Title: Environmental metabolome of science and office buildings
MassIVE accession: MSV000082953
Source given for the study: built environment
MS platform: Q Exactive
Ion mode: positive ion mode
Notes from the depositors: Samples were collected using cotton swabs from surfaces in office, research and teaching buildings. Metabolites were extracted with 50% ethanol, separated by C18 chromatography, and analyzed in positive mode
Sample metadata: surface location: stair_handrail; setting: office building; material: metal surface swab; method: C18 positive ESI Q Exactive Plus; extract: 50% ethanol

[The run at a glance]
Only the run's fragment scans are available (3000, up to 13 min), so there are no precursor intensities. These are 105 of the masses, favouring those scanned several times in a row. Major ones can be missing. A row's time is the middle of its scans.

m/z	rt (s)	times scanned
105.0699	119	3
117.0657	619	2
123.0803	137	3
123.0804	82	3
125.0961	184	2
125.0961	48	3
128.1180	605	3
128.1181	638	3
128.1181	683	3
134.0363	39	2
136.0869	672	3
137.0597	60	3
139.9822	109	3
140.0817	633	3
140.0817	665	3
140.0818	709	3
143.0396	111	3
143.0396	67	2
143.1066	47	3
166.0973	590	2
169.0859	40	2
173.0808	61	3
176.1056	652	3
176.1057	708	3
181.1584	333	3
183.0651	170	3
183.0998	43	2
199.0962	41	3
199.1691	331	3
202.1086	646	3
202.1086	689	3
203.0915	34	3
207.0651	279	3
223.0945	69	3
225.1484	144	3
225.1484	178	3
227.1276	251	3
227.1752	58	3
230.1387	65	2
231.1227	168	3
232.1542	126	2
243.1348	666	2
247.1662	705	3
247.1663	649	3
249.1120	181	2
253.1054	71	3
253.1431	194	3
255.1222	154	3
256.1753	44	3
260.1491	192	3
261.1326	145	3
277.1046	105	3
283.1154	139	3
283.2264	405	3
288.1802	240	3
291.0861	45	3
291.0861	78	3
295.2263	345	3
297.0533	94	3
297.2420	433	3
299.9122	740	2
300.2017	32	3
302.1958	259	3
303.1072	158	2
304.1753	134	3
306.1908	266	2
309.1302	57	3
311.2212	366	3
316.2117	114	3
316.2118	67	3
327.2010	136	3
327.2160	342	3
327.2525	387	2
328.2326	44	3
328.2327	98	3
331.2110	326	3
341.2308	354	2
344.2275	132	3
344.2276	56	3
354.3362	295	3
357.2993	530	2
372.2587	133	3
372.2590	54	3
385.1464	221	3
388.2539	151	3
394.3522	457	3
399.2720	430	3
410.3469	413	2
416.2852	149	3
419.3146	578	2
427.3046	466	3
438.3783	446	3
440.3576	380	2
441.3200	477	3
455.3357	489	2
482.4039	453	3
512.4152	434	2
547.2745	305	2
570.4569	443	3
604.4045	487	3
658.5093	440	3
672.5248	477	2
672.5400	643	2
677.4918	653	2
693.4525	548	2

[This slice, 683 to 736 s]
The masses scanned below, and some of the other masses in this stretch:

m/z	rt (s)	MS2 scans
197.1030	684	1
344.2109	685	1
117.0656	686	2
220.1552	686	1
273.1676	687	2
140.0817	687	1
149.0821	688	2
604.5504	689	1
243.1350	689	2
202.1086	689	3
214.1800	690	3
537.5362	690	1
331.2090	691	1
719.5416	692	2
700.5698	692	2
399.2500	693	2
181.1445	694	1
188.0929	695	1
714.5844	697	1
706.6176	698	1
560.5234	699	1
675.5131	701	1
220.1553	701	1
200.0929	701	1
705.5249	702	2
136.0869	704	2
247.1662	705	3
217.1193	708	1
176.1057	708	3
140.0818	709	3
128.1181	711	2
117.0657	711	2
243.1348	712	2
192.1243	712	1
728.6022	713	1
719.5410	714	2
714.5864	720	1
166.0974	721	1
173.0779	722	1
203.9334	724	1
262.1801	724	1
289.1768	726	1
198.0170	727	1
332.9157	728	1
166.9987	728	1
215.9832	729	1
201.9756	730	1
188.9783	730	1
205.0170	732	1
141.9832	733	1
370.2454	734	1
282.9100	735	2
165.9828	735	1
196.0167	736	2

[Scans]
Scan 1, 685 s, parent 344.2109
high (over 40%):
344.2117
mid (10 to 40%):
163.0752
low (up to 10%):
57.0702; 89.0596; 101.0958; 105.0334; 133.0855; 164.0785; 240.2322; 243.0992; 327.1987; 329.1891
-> Fragments with one fitting formula: 133.0855 C6H13O3+, 101.0958 C6H13O+, 89.0596 C4H9O2+, 57.0702 C4H9+.

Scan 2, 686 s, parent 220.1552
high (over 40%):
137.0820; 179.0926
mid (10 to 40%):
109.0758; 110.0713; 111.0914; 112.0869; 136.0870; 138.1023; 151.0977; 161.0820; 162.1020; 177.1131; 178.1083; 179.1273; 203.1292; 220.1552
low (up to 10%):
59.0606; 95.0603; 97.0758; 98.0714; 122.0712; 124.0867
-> Ion formula probably C11H18N5+. Estimated probability 0.52.
Fragment ions:
59.0606 C2H7N2+
95.0603 C5H7N2+
97.0758 C5H9N2+
98.0714 C4H8N3+
109.0758 C6H9N2+
110.0713 C5H8N3+
111.0914 C6H11N2+
112.0869 C5H10N3+
122.0712 C6H8N3+ (loss of C5H10N2)
124.0867 C6H10N3+ (loss of C5H8N2)
136.0870 C7H10N3+ (loss of C4H8N2)
137.0820 C6H9N4+ (loss of C5H9N)
138.1023 C7H12N3+ (loss of C4H6N2)
151.0977 C7H11N4+ (loss of C4H7N)
161.0820 C8H9N4+ (loss of C3H9N)
162.1020 C9H12N3+ (loss of C2H6N2)
178.1083 C8H12N5+ (loss of C3H6)
203.1292 C11H15N4+ (loss of NH3)
220.1552 precursor

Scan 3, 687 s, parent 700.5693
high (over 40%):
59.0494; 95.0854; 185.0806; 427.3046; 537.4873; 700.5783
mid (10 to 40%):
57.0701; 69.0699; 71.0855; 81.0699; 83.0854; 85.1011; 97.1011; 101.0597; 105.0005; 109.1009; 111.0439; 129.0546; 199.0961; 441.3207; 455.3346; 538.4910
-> Fragments with one fitting formula: 129.0546 C6H9O3+, 111.0439 C6H7O2+, 109.1009 C8H13+, 101.0597 C5H9O2+, 97.1011 C7H13+, 95.0854 C7H11+, 85.1011 C6H13+, 83.0854 C6H11+, 81.0699 C6H9+, 71.0855 C5H11+, 69.0699 C5H9+, 59.0494 C3H7O+, 57.0701 C4H9+. Candidate ion formulas, none certain: C40H78NO8+, score 0.32.

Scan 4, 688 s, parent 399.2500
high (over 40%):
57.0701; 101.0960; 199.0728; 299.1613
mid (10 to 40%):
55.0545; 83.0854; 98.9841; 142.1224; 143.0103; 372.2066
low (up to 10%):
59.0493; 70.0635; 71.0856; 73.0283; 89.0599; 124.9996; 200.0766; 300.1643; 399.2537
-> [M+H]+ of C18H39O7P, probably Tri(butoxyethyl)phosphate, CCCCOCCOP(=O)(OCCOCCCC)OCCOCCCC. Estimated probability 0.80. Class: Organic phosphoric acids and derivatives.
Fragment ions:
55.0545 C4H7+
57.0701 C4H9+ (piece *CCCC)
59.0493 C3H7O+
73.0283 C3H5O2+
83.0854 C6H11+
89.0599 C4H9O2+
98.9841 H4O4P+
101.0960 C6H13O+ (piece *CCOCCCC)
124.9996 C2H6O4P+
143.0103 C2H8O5P+
199.0728 C6H16O5P+
299.1613 C12H28O6P+ (piece *OP(=O)(OCCOCCCC)OCCOCCCC)
399.2537 precursor
Structure candidates for C18H39O7P [M+H]+, most likely first:
Tri(butoxyethyl)phosphate, CCCCOCCOP(=O)(OCCOCCCC)OCCOCCCC (0.80)
something else (0.20)

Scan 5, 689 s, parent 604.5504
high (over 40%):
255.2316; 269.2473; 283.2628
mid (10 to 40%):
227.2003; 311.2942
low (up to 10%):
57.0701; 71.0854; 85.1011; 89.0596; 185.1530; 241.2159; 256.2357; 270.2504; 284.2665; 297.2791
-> Candidate ion formulas, none certain: C35H74NO6+, score 0.69. If right, neutral C35H70O6, [M+NH4]+. Assuming C35H74NO6+: assigned product ions: 311.2942 C20H39O2+, 283.2628 C18H35O2+, 269.2473 C17H33O2+, 255.2316 C16H31O2+, 241.2159 C15H29O2+, 227.2003 C14H27O2+, 185.1530 C11H21O2+, 85.1011 C6H13+, 71.0854 C5H11+, 57.0701 C4H9+.

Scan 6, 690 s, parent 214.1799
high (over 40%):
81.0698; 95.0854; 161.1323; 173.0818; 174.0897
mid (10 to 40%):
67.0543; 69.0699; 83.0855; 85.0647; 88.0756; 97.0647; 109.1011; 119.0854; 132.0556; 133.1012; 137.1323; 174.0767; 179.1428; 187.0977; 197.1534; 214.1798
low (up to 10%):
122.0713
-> C12H24NO2+; most likely C12H20O2 as [M+NH4]+. No structure assigned. Estimated probability 0.76.
Fragment ions:
67.0543 C5H7+
69.0699 C5H9+
81.0698 C6H9+
83.0855 C6H11+
85.0647 C5H9O+
95.0854 C7H11+
97.0647 C6H9O+
109.1011 C8H13+
119.0854 C9H11+
133.1012 C10H13+
137.1323 C10H17+ (loss of C2H7NO2)
161.1323 C12H17+ (loss of 2 H2O + NH3)
179.1428 C12H19O+ (loss of H2O + NH3)
197.1534 C12H21O2+ (loss of NH3)
214.1798 precursor

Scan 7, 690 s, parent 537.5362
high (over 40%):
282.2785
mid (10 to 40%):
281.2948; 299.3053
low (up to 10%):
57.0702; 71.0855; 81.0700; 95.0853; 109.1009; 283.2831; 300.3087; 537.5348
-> Likely N-[2-(hexadecanoylamino)ethyl]hexadecanamide, CCCCCCCCCCCCCCCC(=O)NCCNC(=O)CCCCCCCCCCCCCCC or a close isomer (C34H68N2O2, [M+H]+). Estimated probability 0.71.
Fragment ions:
57.0702 C4H9+
95.0853 C7H11+
281.2948 C18H37N2+
282.2785 C18H36NO+
299.3053 C18H39N2O+
537.5348 precursor

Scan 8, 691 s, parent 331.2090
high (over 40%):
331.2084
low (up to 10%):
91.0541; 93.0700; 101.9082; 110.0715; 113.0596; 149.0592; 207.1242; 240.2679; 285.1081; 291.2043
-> Fragments with one fitting formula: 113.0596 C6H9O2+, 110.0715 C5H8N3+, 93.0700 C7H9+, 91.0541 C7H7+.

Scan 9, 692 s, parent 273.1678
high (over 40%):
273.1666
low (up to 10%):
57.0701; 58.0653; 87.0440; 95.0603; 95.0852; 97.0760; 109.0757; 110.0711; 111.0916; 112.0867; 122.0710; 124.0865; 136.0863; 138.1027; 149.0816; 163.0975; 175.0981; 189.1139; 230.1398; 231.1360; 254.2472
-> Fragments with one fitting formula: 163.0975 C8H11N4+, 138.1027 C7H12N3+, 136.0863 C7H10N3+, 124.0865 C6H10N3+, 122.0710 C6H8N3+, 112.0867 C5H10N3+, 111.0916 C6H11N2+, 110.0711 C5H8N3+, 109.0757 C6H9N2+, 97.0760 C5H9N2+, 95.0852 C7H11+, 95.0603 C5H7N2+, 87.0440 C4H7O2+, 58.0653 C3H8N+, 57.0701 C4H9+.

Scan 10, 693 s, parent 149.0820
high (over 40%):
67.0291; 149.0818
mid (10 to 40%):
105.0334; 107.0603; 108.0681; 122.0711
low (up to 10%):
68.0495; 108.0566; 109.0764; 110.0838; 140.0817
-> C7H9N4+; most likely C7H8N4 as [M+H]+. No structure assigned. Estimated probability 0.80.
Fragment ions:
67.0291 C3H3N2+ (loss of C4H6N2)
68.0495 C4H6N+ (loss of C3H3N3)
107.0603 C6H7N2+ (loss of CH2N2)
108.0681 C6H8N2+•
109.0764 C6H9N2+ (loss of CN2)
122.0711 C6H8N3+ (loss of HCN)
149.0818 precursor
Structure candidates for C7H8N4 [M+H]+, most likely first:
(4,6-Dimethylpyrimidin-2-yl)cyanamide, Cc1cc(C)nc(NC#N)n1 (0.18)
(2,6-dimethylpyrimidin-4-yl)cyanamide, Cc1cc(NC#N)nc(C)n1 (0.10)
5,7-dimethyl-[1,2,4]triazolo[1,5-a]pyrimidine, Cc1cc(C)n2ncnc2n1 (0.06)
something else (0.66)

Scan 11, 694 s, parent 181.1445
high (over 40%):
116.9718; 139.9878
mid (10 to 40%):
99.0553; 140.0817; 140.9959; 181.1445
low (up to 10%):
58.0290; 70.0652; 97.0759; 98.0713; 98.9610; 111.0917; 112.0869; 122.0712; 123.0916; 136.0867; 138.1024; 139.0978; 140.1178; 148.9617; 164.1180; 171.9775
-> Ion formula probably C9H17N4+. The call may need more than this one scan. Much of the strong signal is not assigned to this ion.

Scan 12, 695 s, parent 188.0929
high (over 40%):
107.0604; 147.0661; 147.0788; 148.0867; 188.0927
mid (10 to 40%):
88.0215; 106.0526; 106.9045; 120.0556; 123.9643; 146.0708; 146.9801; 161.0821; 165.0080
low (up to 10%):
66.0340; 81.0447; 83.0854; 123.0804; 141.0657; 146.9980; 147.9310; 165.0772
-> Ion formula probably C9H10N5+. Estimated probability 0.63.
Fragment ions:
66.0340 C4H4N+
81.0447 C4H5N2+
106.0526 C6H6N2+•
107.0604 C6H7N2+ (loss of C3H3N3)
120.0556 C6H6N3+ (loss of C3H4N2)
146.0708 C8H8N3+ (loss of CH2N2)
147.0661 C7H7N4+ (loss of C2H3N)
147.0788 C8H9N3+•
148.0867 C8H10N3+ (loss of CN2)
161.0821 C8H9N4+ (loss of HCN)
188.0927 precursor

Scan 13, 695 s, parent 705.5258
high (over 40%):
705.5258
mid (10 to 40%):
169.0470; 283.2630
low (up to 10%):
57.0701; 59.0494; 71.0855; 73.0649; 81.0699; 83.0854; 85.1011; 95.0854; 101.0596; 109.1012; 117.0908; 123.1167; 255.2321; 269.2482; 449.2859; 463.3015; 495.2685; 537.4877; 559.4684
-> Ion formula probably C40H74NaO8+.
Fragment ions:
57.0701 C4H9+
59.0494 C3H7O+
71.0855 C5H11+
73.0649 C4H9O+
81.0699 C6H9+
83.0854 C6H11+
85.1011 C6H13+
95.0854 C7H11+
101.0596 C5H9O2+
109.1012 C8H13+
117.0908 C6H13O2+
123.1167 C9H15+
169.0470 C6H10NaO4+
255.2321 C16H31O2+
269.2482 C17H33O2+
283.2630 C18H35O2+
449.2859 C24H42NaO6+
463.3015 C25H44NaO6+
537.4877 C34H65O4+
559.4684 C34H64NaO4+
705.5258 precursor

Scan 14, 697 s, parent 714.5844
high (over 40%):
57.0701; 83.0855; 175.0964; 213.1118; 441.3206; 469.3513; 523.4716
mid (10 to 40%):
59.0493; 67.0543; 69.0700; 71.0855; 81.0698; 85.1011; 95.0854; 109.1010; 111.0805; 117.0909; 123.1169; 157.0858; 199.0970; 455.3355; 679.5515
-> Ion formula probably C41H80NO8+.
Fragment ions:
57.0701 C4H9+
59.0493 C3H7O+
67.0543 C5H7+
69.0700 C5H9+
71.0855 C5H11+
81.0698 C6H9+
83.0855 C6H11+
85.1011 C6H13+
95.0854 C7H11+
109.1010 C8H13+
111.0805 C7H11O+
117.0909 C6H13O2+
123.1169 C9H15+
157.0858 C8H13O3+
175.0964 C8H15O4+
199.0970 C10H15O4+
213.1118 C11H17O4+
441.3206 C25H45O6+
455.3355 C26H47O6+
469.3513 C27H49O6+
523.4716 C33H63O4+
679.5515 C41H75O7+ (loss of H2O + NH3)

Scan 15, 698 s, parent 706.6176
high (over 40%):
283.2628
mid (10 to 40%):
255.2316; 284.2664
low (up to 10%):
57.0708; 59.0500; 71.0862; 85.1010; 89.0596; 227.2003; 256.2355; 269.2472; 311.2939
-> [M+NH4]+ of C40H80O8; a weak lead is CCCCCCCCCCCCCCCC(=O)OCCOCCOCCOCCOCCOCCOCCCCCCCCCCCC or something close to it. Estimated probability 0.64.
Fragment ions:
57.0708 C4H9+
59.0500 C3H7O+
71.0862 C5H11+
85.1010 C6H13+
255.2316 C16H31O2+
269.2472 C17H33O2+
283.2628 C18H35O2+
311.2939 C20H39O2+

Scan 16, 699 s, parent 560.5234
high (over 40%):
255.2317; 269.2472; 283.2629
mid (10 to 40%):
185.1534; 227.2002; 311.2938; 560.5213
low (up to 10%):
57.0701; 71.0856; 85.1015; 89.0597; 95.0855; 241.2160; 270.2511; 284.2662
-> Ion formula probably C33H70NO5+. Estimated probability 0.51.
Fragment ions:
57.0701 C4H9+
71.0856 C5H11+
185.1534 C11H21O2+
227.2002 C14H27O2+
241.2160 C15H29O2+
255.2317 C16H31O2+
269.2472 C17H33O2+
283.2629 C18H35O2+
560.5213 precursor

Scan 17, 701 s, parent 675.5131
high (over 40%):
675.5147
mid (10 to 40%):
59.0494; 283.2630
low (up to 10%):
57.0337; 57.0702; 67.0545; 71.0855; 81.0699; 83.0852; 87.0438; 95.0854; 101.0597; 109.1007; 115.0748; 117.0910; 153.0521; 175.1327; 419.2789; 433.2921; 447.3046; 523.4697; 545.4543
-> Ion formula probably C39H72NaO7+.
Fragment ions:
57.0337 C3H5O+
57.0702 C4H9+
59.0494 C3H7O+
67.0545 C5H7+
71.0855 C5H11+
81.0699 C6H9+
83.0852 C6H11+
87.0438 C4H7O2+
95.0854 C7H11+
101.0597 C5H9O2+
109.1007 C8H13+
115.0748 C6H11O2+
117.0910 C6H13O2+
153.0521 C6H10NaO3+
175.1327 C9H19O3+
283.2630 C18H35O2+
433.2921 C24H42NaO5+
675.5147 precursor

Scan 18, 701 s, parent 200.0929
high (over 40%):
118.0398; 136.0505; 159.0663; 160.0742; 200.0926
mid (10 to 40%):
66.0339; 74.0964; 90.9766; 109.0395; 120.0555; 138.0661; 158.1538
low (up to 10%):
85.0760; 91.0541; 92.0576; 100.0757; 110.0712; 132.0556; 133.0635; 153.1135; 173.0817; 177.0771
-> Ion formula probably C10H10N5+. Estimated probability 0.79.
Fragment ions:
66.0339 C4H4N+
91.0541 C7H7+
118.0398 C6H4N3+ (loss of C4H6N2)
120.0555 C6H6N3+ (loss of C4H4N2)
132.0556 C7H6N3+ (loss of C3H4N2)
159.0663 C8H7N4+ (loss of C2H3N)
160.0742 C8H8N4+•
173.0817 C9H9N4+ (loss of HCN)
200.0926 precursor

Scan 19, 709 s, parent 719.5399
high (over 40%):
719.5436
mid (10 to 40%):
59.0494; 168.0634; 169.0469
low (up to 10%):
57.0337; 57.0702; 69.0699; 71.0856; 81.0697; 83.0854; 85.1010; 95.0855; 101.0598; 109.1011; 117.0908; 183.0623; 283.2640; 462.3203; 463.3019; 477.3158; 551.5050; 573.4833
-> Ion formula probably C41H76NaO8+.
Fragment ions:
57.0337 C3H5O+
57.0702 C4H9+
59.0494 C3H7O+
69.0699 C5H9+
71.0856 C5H11+
81.0697 C6H9+
83.0854 C6H11+
85.1010 C6H13+
95.0855 C7H11+
101.0598 C5H9O2+
109.1011 C8H13+
117.0908 C6H13O2+
169.0469 C6H10NaO4+
183.0623 C7H12NaO4+
283.2640 C18H35O2+
463.3019 C25H44NaO6+
551.5050 C35H67O4+
573.4833 C35H66NaO4+
719.5436 precursor

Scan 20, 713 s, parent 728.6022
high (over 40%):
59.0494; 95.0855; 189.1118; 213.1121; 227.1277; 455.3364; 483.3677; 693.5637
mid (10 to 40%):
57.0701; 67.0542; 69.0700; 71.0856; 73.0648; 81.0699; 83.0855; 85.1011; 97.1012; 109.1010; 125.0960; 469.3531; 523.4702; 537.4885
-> C42H82NO8+; most likely C42H78O8 as [M+NH4]+. No structure assigned. Estimated probability 0.93. Class: Glycerolipids.
Fragment ions:
57.0701 C4H9+
59.0494 C3H7O+
67.0542 C5H7+
69.0700 C5H9+
71.0856 C5H11+
73.0648 C4H9O+
81.0699 C6H9+
83.0855 C6H11+
85.1011 C6H13+
95.0855 C7H11+
97.1012 C7H13+
109.1010 C8H13+
125.0960 C8H13O+
189.1118 C9H17O4+
213.1121 C11H17O4+
227.1277 C12H19O4+
455.3364 C26H47O6+
469.3531 C27H49O6+
483.3677 C28H51O6+
523.4702 C33H63O4+
537.4885 C34H65O4+
693.5637 C42H77O7+ (loss of H2O + NH3)

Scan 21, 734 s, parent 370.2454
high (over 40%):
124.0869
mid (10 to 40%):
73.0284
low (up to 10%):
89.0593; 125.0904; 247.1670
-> Fragments with one fitting formula: 124.0869 C6H10N3+, 73.0284 C3H5O2+.

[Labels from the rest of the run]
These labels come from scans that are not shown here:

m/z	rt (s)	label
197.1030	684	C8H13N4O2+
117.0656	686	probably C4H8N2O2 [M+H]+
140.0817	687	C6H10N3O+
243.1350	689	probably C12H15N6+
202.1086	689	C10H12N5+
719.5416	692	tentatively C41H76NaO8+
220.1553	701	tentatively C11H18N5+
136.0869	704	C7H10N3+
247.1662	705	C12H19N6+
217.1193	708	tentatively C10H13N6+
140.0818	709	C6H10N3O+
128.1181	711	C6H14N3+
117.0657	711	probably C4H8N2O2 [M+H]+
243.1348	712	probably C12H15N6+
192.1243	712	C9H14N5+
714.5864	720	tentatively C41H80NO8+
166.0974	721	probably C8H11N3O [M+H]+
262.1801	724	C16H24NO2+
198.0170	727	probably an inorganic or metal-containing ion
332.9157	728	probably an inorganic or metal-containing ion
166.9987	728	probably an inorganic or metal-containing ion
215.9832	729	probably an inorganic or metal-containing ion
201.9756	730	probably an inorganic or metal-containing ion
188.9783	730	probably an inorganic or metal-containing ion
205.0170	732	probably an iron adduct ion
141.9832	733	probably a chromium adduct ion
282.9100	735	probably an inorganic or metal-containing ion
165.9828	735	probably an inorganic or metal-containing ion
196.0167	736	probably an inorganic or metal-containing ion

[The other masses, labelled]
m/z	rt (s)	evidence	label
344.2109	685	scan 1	unknown
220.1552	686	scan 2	tentatively C11H18N5+
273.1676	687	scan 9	unknown
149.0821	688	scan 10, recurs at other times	probably C7H8N4 [M+H]+ (perhaps background, or a peak's tail)
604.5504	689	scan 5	unknown
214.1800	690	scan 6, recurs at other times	probably C12H20O2 [M+NH4]+ (perhaps background, or a peak's tail)
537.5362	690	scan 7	likely N-[2-(hexadecanoylamino)ethyl]hexadecanamide or an isomer, C34H68N2O2 [M+H]+, usually a lab contaminant
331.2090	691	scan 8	unknown
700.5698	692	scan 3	unknown
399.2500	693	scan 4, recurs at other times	likely Tri(butoxyethyl)phosphate, C18H39O7P [M+H]+, usually a lab contaminant (perhaps background, or a peak's tail)
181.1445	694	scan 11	tentatively C9H17N4+ (the spectrum may be mixed)
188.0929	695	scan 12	tentatively C9H10N5+
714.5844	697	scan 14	tentatively C41H80NO8+
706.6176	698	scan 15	tentatively CCCCCCCCCCCCCCCC(=O)OCCOCCOCCOCCOCCOCCOCCCCCCCCCCCC or an isomer, C40H80O8 [M+NH4]+, usually a lab contaminant
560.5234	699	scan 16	tentatively C33H70NO5+
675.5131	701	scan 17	tentatively C39H72NaO7+
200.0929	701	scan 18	tentatively C10H10N5+
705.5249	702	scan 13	tentatively C40H74NaO8+
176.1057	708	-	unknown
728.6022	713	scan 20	probably C42H78O8 [M+NH4]+
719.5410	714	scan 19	tentatively C41H76NaO8+
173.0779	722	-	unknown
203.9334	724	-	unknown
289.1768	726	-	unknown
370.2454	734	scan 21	unknown